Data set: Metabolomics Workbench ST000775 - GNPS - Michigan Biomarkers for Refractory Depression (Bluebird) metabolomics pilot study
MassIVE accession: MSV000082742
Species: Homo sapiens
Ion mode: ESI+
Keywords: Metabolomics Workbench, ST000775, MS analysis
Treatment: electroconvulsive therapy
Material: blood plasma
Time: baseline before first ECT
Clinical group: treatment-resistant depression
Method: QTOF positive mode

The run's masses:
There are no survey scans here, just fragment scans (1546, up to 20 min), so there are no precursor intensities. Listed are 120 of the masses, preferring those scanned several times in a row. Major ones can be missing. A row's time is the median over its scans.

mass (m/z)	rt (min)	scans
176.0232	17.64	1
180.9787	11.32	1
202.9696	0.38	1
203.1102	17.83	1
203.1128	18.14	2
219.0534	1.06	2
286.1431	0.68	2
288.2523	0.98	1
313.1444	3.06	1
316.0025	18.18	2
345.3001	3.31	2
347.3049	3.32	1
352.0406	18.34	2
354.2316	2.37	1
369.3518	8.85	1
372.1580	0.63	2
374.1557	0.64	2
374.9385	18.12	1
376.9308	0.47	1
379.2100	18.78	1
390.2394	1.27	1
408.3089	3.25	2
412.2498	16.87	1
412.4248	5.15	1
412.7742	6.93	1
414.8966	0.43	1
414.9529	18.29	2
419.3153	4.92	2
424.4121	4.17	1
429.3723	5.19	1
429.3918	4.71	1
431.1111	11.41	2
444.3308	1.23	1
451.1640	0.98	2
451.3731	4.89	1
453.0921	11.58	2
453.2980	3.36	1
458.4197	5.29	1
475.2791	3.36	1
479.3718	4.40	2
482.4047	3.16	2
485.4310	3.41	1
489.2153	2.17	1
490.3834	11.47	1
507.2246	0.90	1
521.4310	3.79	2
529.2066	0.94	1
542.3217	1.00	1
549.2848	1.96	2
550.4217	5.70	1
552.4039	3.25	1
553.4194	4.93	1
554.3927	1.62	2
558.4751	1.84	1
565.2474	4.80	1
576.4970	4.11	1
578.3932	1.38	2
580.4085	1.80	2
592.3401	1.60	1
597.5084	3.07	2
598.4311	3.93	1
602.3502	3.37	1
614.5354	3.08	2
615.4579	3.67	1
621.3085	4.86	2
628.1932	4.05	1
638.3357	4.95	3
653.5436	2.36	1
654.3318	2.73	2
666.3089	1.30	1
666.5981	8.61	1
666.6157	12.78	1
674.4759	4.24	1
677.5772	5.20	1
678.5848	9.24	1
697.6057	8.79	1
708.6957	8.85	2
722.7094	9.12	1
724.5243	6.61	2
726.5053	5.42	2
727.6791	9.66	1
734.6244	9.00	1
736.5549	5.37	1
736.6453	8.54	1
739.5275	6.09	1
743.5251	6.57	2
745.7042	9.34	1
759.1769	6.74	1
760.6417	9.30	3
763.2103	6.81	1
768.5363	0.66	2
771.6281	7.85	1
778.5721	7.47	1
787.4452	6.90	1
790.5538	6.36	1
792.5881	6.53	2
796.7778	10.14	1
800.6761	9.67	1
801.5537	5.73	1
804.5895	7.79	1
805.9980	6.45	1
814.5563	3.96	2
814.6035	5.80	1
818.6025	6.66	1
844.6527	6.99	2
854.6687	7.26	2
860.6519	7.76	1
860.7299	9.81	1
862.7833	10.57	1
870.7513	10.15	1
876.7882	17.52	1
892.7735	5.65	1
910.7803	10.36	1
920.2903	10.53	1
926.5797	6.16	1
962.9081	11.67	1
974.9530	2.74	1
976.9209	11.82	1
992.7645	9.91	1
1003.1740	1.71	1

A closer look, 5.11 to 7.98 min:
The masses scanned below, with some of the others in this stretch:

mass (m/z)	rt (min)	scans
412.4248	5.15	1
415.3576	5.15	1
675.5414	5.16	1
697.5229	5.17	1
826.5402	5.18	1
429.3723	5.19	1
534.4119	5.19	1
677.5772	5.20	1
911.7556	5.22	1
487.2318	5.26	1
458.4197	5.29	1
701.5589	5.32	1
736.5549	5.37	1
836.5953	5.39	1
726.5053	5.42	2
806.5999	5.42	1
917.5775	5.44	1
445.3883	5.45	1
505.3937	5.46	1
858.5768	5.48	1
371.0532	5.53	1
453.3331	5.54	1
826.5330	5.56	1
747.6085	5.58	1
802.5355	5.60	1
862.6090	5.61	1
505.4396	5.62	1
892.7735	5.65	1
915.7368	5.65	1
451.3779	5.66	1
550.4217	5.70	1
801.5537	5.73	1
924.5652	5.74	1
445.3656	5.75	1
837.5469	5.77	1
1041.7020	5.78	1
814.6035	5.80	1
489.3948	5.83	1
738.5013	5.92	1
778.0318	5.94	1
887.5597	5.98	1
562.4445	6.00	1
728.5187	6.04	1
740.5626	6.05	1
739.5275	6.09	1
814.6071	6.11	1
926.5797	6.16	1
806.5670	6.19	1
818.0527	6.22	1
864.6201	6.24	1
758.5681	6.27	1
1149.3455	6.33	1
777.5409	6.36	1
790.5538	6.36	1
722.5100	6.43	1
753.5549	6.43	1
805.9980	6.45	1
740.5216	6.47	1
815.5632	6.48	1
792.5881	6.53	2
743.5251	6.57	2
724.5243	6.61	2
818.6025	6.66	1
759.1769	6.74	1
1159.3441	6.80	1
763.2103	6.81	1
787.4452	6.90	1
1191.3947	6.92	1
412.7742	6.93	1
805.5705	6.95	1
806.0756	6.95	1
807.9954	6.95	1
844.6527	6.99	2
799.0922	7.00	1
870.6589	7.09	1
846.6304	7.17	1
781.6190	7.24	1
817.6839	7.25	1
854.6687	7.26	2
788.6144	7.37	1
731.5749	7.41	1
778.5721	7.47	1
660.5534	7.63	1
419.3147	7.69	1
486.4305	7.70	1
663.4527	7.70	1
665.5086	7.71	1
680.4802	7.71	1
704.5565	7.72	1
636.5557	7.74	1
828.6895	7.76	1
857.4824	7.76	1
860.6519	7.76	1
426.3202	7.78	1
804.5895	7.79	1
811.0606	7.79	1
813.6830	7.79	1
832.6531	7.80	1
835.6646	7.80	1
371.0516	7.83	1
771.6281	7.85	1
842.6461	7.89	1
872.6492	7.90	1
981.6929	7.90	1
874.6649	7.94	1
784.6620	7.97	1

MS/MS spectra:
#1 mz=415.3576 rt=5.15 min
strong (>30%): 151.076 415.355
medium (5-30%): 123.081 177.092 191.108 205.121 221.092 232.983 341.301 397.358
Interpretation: Ion formula C28H47O2+; adduct and structure open. (p = 0.97).
Annotated peaks:
  415.355 = C28H47O2+ precursor
  205.121 = C13H17O2+
  191.108 = C12H15O2+
  177.092 = C11H13O2+
  151.076 = C9H11O2+
  123.081 = C8H11O+
Chance of each structure for C28H46O2 [M+H]+:
  CC(C)=CCCC(C)CCCC(C)CCCC1(C)CCc2cc(O)c(C)c(C)c2O1: 0.19
  CC(C)=CCCC(C)CCCC(C)CCCC1(C)CCc2c(C)c(O)cc(C)c2O1: 0.12
  not listed: 0.69

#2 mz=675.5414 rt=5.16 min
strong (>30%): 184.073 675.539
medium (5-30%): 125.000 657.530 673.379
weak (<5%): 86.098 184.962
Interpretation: Level 3: SM 32:1;O2 | C37H75N2O6P | [M+H]+.
Annotated peaks:
  675.539 = C37H76N2O6P+ precursor
  657.530 = C37H74N2O5P+ (loss of H2O)
  184.073 = C5H15NO4P+
  125.000 = C2H6O4P+

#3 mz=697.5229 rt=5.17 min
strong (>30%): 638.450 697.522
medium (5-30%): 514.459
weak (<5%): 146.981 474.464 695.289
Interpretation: Elutes with scan 2, and the two masses fit one molecule, C37H75N2O6P, as [M+H]+ there and [M+Na]+ here. [M+Na]+ of SM 32:1;O2, C37H75N2O6P. (p = 0.97).
Annotated peaks:
  697.522 = C37H75N2NaO6P+ precursor
  638.450 = C34H66NNaO6P+ (loss of C3H9N)

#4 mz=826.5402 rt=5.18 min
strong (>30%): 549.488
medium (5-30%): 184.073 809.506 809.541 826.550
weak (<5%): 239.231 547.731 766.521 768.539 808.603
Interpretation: phosphatidylinositol; PI 32:1; C41H77O13P; [M+NH4]+. Only the total of carbons and double bonds is known.
Annotated peaks:
  826.550 = C41H81NO13P+ precursor
  768.539 = C39H79NO11P+ (loss of C2H2O2)
  766.521 = C39H77NO11P+ (loss of C2H4O2)
  549.488 = C35H65O4+

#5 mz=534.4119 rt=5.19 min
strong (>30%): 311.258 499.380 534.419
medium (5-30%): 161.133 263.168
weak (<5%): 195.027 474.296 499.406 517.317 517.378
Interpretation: Ion formula C32H56NO5+; adduct and structure open. (p = 0.98).
Annotated peaks:
  534.419 = C32H56NO5+ precursor
  499.380 = C32H51O4+ (loss of H2O + NH3)
  311.258 = C19H35O3+
  263.168 = C19H21N+•
  161.133 = C12H17+

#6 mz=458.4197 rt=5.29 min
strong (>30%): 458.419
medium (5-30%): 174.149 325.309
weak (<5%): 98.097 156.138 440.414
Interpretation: C27H56NO4+; most likely C27H55NO4 as [M+H]+. No structure assigned. (p = 0.94). Class: Fatty Acyls.
Annotated peaks:
  458.419 = C27H56NO4+ precursor
  440.414 = C27H54NO3+ (loss of H2O)
  325.309 = C21H41O2+
  174.149 = C9H20NO2+
  156.138 = C9H18NO+
  98.097 = C6H12N+
Chance of each structure for C27H55NO4 [M+H]+:
  CCCCCCCCCCCCCCCCCC(=O)OC(C)CN(CC(C)O)CC(C)O (in silico): 0.10
  not listed: 0.90

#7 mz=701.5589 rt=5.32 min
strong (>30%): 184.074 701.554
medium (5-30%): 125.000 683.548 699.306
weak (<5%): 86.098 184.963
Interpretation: [M+H]+ of SM 34:2;O2, C39H77N2O6P (rule-based lipid annotation). Sum composition; the individual chains are not resolved.
Annotated peaks:
  701.554 = C39H78N2O6P+ precursor
  683.548 = C39H76N2O5P+ (loss of H2O)
  184.074 = C5H15NO4P+
  125.000 = C2H6O4P+

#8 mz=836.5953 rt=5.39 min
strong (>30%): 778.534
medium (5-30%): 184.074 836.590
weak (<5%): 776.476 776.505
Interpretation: Tentatively the lipid Hex2Cer 32:1;O2 (C44H83NO13, [M+H]+). The selected precursor is its M+2 isotope peak. (p = 0.53)

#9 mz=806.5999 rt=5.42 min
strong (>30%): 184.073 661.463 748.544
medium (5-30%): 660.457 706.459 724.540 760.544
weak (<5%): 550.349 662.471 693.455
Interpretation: Precursor ion composition C47H85NO7P+; no structure assigned.
Annotated peaks:
  748.544 = C44H77O7P+•
  724.540 = C45H75NO4P+
  661.463 = C39H66O6P+
  184.073 = C5H15NO4P+

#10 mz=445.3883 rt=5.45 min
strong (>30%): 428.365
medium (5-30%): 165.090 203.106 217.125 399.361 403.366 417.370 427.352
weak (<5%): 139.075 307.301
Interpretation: Losses from the precursor: NH3 to 428.365. Formula candidates: C27H49N4O+ 0.74. The first would be C27H48N4O as [M+H]+. Under C27H49N4O+: assigned product ions: 428.365 C27H46N3O+, 403.366 C26H47N2O+, 307.301 C21H39O+. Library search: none.

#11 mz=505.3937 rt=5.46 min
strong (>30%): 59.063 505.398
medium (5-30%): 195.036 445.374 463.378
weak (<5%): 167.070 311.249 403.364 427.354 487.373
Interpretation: Losses from the precursor: C2H4O2 to 445.374. Formula: undetermined. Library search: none.

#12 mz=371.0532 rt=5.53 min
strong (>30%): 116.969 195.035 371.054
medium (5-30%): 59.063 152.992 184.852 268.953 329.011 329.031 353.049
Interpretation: Reads as metal adduct ion. (p = 0.78)

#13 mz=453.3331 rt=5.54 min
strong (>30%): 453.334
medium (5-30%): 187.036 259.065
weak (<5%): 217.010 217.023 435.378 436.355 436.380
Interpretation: Ion formula probably C28H46NaO3+. Another ion of the same compound would help confirm this. (p = 0.89).
Annotated peaks:
  453.334 = C28H46NaO3+ precursor
  187.036 = C9H8NaO3+

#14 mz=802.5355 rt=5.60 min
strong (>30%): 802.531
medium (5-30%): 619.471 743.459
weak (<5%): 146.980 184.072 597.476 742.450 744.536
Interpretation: Probably PC 36:5, C44H78NO8P, as [M+Na]+. (p = 0.85).
Annotated peaks:
  802.531 = C44H78NNaO8P+ precursor
  743.459 = C41H69NaO8P+ (loss of C3H9N)

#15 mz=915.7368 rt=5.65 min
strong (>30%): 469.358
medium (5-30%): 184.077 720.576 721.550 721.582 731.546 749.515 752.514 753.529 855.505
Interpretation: Ion formula probably C58H100NaO6+.

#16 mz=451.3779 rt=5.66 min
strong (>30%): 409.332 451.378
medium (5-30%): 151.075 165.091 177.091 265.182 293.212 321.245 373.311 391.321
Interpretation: Losses from the precursor: C3H6 to 409.332. Formula candidates: C28H51O4+ 0.76. The first would be C28H50O4 as [M+H]+. Under C28H51O4+: fragment formulas: 409.332 C25H45O4+, 391.321 C25H43O3+, 373.311 C25H41O2+, 321.245 C20H33O3+, 293.212 C18H29O3+, 265.182 C16H25O3+, 177.091 C11H13O2+, 165.091 C10H13O2+, 151.075 C9H11O2+. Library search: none.

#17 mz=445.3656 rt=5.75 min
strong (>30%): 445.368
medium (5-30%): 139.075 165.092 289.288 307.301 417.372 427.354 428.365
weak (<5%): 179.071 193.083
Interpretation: Ion formula probably C29H49O3+. (p = 0.75).
Annotated peaks:
  445.368 = C29H49O3+ precursor
  428.365 = C29H48O2+•
  417.372 = C28H49O2+ (loss of CO)
  307.301 = C21H39O+
  289.288 = C21H37+
  179.071 = C10H11O3+
  165.092 = C10H13O2+
  139.075 = C8H11O2+
Chance of each structure for C29H48O3 [M+H]+:
  Cc1c(C)c2c(c(C)c1O)CC(=O)C(C)(CCCC(C)CCCC(C)CCCC(C)C)O2: 0.07
  Cc1c(C)c2c(c(C=O)c1O)CCC(C)(CCCC(C)CCCC(C)CCCC(C)C)O2: 0.06
  Cc1c(C)c2c(c(C)c1O)C(=O)CC(C)(CCCC(C)CCCC(C)CCCC(C)C)O2: 0.04
  not listed: 0.83

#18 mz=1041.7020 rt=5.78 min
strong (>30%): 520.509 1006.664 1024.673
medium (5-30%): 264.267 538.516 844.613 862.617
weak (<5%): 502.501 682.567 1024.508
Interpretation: C52H101N2O18+; most likely C52H97NO18 as [M+NH4]+. No structure assigned. (p = 0.98).
Annotated peaks:
  1024.673 = C52H98NO18+ (loss of NH3)
  1006.664 = C52H96NO17+ (loss of H2O + NH3)
  844.613 = C46H86NO12+

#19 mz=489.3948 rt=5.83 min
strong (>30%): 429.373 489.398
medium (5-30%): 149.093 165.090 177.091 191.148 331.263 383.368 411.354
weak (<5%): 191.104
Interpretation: Ion formula probably C31H53O4+. A better scan would help confirm this. (p = 0.58).
Annotated peaks:
  489.398 = C31H53O4+ precursor
  429.373 = C29H49O2+ (loss of C2H4O2)
  383.368 = C28H47+
  331.263 = C22H35O2+
  177.091 = C11H13O2+
  165.090 = C10H13O2+

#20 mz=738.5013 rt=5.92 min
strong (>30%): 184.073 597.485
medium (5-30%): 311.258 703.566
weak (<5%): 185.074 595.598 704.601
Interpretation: Ion formula probably C41H73NO8P+.

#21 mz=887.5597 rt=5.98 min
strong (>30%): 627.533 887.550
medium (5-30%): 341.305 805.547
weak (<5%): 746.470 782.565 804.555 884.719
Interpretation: Tentatively the lipid PI 38:4 (C47H83O13P, [M+H]+). (p = 0.58).
Annotated peaks:
  627.533 = C41H71O4+
  341.305 = C21H41O3+

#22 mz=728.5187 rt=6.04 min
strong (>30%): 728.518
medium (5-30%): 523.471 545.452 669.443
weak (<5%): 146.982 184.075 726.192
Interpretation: Ion formula probably C38H76NNaO8P+. (p = 0.75).
Annotated peaks:
  728.518 = C38H76NNaO8P+ precursor
  146.982 = C2H5NaO4P+

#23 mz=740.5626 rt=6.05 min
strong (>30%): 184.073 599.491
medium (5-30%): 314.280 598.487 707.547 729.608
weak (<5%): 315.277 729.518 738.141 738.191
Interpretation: Formula candidates: C40H79NNaO9+ 0.27. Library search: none.

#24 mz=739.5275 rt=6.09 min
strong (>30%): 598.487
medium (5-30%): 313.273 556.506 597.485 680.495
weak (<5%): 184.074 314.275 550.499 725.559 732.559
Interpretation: Ion formula probably C42H76O8P+. Another ion of the same compound would help confirm this. (p = 0.58).
Annotated peaks:
  313.273 = C19H37O3+

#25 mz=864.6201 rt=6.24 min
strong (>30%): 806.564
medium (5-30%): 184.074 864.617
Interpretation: Ion formula probably C46H90NO11S+. (p = 0.64)

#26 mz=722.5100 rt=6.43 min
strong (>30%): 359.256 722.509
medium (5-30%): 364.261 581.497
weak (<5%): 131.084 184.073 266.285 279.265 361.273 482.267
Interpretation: Ion formula C41H73NO7P+; adduct and structure open.

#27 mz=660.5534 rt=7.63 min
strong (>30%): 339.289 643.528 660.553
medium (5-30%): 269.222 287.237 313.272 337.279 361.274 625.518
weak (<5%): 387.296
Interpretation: diacylglycerol; DG 18:1_20:4; C41H70O5; [M+NH4]+.
Annotated peaks:
  660.553 = C41H74NO5+ precursor
  643.528 = C41H71O5+ (loss of NH3)
  625.518 = C41H69O4+ (loss of H2O + NH3)
  361.274 = C23H37O3+
  339.289 = C21H39O3+
  337.279 = C24H35N+•
  313.272 = C19H37O3+
  287.237 = C20H31O+

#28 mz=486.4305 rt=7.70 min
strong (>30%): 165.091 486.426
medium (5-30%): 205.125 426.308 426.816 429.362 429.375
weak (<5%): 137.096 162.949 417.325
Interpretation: Formula candidates: C32H56NO2+ 0.69. The first would be C32H55NO2 as [M+H]+. Under C32H56NO2+: assigned ions: 429.375 C29H49O2+, 165.091 C10H13O2+. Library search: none.

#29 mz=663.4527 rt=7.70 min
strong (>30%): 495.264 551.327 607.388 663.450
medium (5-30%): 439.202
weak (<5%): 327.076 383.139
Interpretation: C42H63O4P, seen as [M+H]+. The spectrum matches Tris(2,4-di-tert-butylphenyl)phosphate, CC(C)(C)c1ccc(OP(=O)(Oc2ccc(C(C)(C)C)cc2C(C)(C)C)Oc2ccc(C(C)(C)C)cc2C(C)(C)C)c(C(C)(C)C)c1 (MSI level 2).
Annotated peaks:
  663.450 = C42H64O4P+ precursor
  607.388 = C38H56O4P+ (loss of C4H8)
  551.327 = C34H48O4P+
  495.264 = C30H40O4P+
  439.202 = C26H32O4P+
  383.139 = C22H24O4P+

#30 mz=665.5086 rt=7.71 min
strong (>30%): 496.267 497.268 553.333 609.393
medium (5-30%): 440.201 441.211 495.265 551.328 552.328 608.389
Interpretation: Comes out with scan 27, and the two masses fit one molecule, C41H70O5, as [M+NH4]+ there and [M+Na]+ here. The ion is then C41H70NaO5+.

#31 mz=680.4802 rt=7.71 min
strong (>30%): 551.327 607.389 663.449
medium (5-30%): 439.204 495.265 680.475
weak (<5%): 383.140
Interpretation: Elutes with scan 29, and the two masses fit one molecule, C42H63O4P, as [M+H]+ there and [M+NH4]+ here. So this ion is probably C42H67NO4P+.
Annotated peaks:
  680.475 = C42H67NO4P+ precursor
  607.389 = C38H56O4P+ (loss of C4H11N)
  551.327 = C34H48O4P+
  495.265 = C30H40O4P+
  439.204 = C26H32O4P+

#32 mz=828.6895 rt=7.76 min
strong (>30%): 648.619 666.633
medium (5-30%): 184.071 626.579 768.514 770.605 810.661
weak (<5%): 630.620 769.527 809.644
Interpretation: Ion formula probably C48H94NO9+. (p = 0.54).
Annotated peaks:
  810.661 = C48H90O9+•
  666.633 = C46H82O2+•
  648.619 = C46H80O+•
  630.620 = C42H80NO2+

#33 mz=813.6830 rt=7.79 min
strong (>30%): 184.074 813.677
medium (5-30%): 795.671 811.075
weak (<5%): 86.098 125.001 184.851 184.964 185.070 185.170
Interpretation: Fragments are those of a sphingomyelin. Mass fits SM 42:2;O2, C47H93N2O6P, as [M+H]+.
Annotated peaks:
  813.677 = C47H94N2O6P+ precursor
  795.671 = C47H92N2O5P+ (loss of H2O)
  184.074 = C5H15NO4P+
  125.001 = C2H6O4P+

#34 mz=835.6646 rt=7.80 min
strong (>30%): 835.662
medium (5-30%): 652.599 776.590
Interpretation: Elutes with scan 33, and the two masses fit one molecule, C47H93N2O6P, as [M+H]+ there and [M+Na]+ here. [M+Na]+ of SM 42:2;O2, C47H93N2O6P. (p = 0.95).
Annotated peaks:
  835.662 = C47H93N2NaO6P+ precursor
  776.590 = C44H84NNaO6P+ (loss of C3H9N)

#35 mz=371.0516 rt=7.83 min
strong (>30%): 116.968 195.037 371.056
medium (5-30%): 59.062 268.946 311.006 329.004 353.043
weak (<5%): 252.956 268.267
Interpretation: Reads as metal adduct ion. (p = 0.78)

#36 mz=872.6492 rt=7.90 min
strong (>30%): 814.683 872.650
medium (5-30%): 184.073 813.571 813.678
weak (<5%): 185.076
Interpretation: Ion formula probably C50H92NNaO7P+. Much of the strong signal is not assigned to this ion.

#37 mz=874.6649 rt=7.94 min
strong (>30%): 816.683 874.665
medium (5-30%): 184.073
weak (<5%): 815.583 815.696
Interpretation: Ion formula probably C52H93NO7P+.

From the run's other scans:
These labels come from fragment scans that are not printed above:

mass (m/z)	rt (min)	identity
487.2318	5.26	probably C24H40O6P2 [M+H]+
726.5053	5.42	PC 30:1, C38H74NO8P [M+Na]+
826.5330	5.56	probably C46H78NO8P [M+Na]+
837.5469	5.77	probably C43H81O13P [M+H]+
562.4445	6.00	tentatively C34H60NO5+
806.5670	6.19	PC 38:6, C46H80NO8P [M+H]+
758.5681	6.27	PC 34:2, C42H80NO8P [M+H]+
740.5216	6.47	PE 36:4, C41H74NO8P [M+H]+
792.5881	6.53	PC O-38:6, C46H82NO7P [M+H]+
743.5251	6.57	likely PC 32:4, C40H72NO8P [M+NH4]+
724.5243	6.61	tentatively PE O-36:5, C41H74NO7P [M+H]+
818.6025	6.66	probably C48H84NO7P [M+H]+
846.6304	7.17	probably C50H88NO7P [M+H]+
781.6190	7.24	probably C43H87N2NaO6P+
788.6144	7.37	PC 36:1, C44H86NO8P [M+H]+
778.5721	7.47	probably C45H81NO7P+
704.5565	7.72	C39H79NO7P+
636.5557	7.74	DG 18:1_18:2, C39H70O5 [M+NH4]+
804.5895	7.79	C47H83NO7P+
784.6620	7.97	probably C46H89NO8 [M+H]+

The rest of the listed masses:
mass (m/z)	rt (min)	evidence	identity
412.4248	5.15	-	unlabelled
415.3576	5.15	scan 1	C28H47O2+
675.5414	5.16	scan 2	SM 32:1;O2, C37H75N2O6P [M+H]+
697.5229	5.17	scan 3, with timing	probably [M+Na]+ of the molecule that gives 675.5414 (SM 32:1;O2)
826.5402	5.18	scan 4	PI 32:1, C41H77O13P [M+NH4]+
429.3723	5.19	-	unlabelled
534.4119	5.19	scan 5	C32H56NO5+
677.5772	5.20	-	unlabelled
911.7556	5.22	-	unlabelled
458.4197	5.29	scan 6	probably C27H55NO4 [M+H]+
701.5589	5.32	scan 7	SM 34:2;O2, C39H77N2O6P [M+H]+
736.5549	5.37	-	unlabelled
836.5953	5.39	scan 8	perhaps an isotope peak of C44H84NO13+
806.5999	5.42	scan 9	C47H85NO7P+
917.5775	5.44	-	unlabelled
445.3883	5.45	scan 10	unlabelled
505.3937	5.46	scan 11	unlabelled
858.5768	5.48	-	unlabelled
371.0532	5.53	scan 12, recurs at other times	probably a metal adduct ion (perhaps background, or a peak's tail)
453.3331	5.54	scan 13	tentatively C28H46NaO3+
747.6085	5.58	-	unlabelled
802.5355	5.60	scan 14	likely PC 36:5, C44H78NO8P [M+Na]+
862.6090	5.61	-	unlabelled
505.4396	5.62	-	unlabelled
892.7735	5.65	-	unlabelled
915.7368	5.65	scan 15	tentatively C58H100NaO6+
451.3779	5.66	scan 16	unlabelled
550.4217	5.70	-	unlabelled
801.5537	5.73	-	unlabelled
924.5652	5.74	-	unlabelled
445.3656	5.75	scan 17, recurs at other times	tentatively C29H49O3+ (perhaps background, or a peak's tail)
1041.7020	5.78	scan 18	probably C52H97NO18 [M+NH4]+
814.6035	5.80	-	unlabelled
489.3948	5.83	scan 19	tentatively C31H53O4+
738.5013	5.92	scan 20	tentatively C41H73NO8P+
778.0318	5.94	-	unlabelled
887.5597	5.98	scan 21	tentatively PI 38:4, C47H83O13P [M+H]+
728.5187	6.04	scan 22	tentatively C38H76NNaO8P+
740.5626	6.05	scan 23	unlabelled
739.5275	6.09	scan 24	tentatively C42H76O8P+
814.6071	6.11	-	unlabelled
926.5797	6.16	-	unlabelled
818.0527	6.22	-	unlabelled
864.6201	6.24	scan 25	tentatively C46H90NO11S+
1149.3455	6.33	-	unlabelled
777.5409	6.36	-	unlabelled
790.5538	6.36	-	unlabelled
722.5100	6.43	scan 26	probably C41H73NO7P+
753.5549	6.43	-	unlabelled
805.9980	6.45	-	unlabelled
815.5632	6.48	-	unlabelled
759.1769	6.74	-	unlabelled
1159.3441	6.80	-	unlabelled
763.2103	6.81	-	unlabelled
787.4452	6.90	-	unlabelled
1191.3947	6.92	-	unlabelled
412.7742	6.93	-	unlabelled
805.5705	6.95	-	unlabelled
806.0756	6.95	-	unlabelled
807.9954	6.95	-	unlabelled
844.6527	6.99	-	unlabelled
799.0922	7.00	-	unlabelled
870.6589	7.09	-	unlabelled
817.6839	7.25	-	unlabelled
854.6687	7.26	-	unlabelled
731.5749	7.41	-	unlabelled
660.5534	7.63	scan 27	DG 18:1_20:4, C41H70O5 [M+NH4]+
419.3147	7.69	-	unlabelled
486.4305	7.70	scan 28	unlabelled
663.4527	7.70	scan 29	putatively Tris(2,4-di-tert-butylphenyl)phosphate, C42H63O4P [M+H]+, usually a lab contaminant
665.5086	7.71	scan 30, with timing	probably [M+Na]+ of the molecule that gives 660.5534 (DG 18:1_20:4)
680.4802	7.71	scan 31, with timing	probably [M+NH4]+ of the molecule that gives 663.4527 (putatively Tris(2,4-di-tert-butylphenyl)phosphate), usually a lab contaminant
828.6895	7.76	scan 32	tentatively C48H94NO9+
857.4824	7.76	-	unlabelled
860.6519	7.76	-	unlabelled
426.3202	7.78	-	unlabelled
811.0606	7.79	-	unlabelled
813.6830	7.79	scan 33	SM 42:2;O2, C47H93N2O6P [M+H]+
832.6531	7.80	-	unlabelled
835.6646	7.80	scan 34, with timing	probably [M+Na]+ of the molecule that gives 813.6830 (SM 42:2;O2)
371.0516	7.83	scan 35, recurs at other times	probably a metal adduct ion (perhaps background, or a peak's tail)
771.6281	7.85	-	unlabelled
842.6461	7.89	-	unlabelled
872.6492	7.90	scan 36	tentatively C50H92NNaO7P+ (the spectrum may be mixed)
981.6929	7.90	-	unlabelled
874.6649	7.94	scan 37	tentatively C52H93NO7P+

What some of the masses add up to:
- At 5.16 min, 2 masses probably come from one molecule, SM 32:1;O2 (C37H75N2O6P): 675.5414 [M+H]+ and 697.5229 [M+Na]+.
- At 7.63 min, 2 masses probably come from one molecule, DG 18:1_20:4 (C41H70O5): 660.5534 [M+NH4]+ and 665.5086 [M+Na]+.
- At 7.70 min, 2 masses probably come from one molecule, putatively Tris(2,4-di-tert-butylphenyl)phosphate (C42H63O4P), usually a lab contaminant: 663.4527 [M+H]+ and 680.4802 [M+NH4]+.
- At 7.79 min, 2 masses probably come from one molecule, SM 42:2;O2 (C47H93N2O6P): 813.6830 [M+H]+ and 835.6646 [M+Na]+.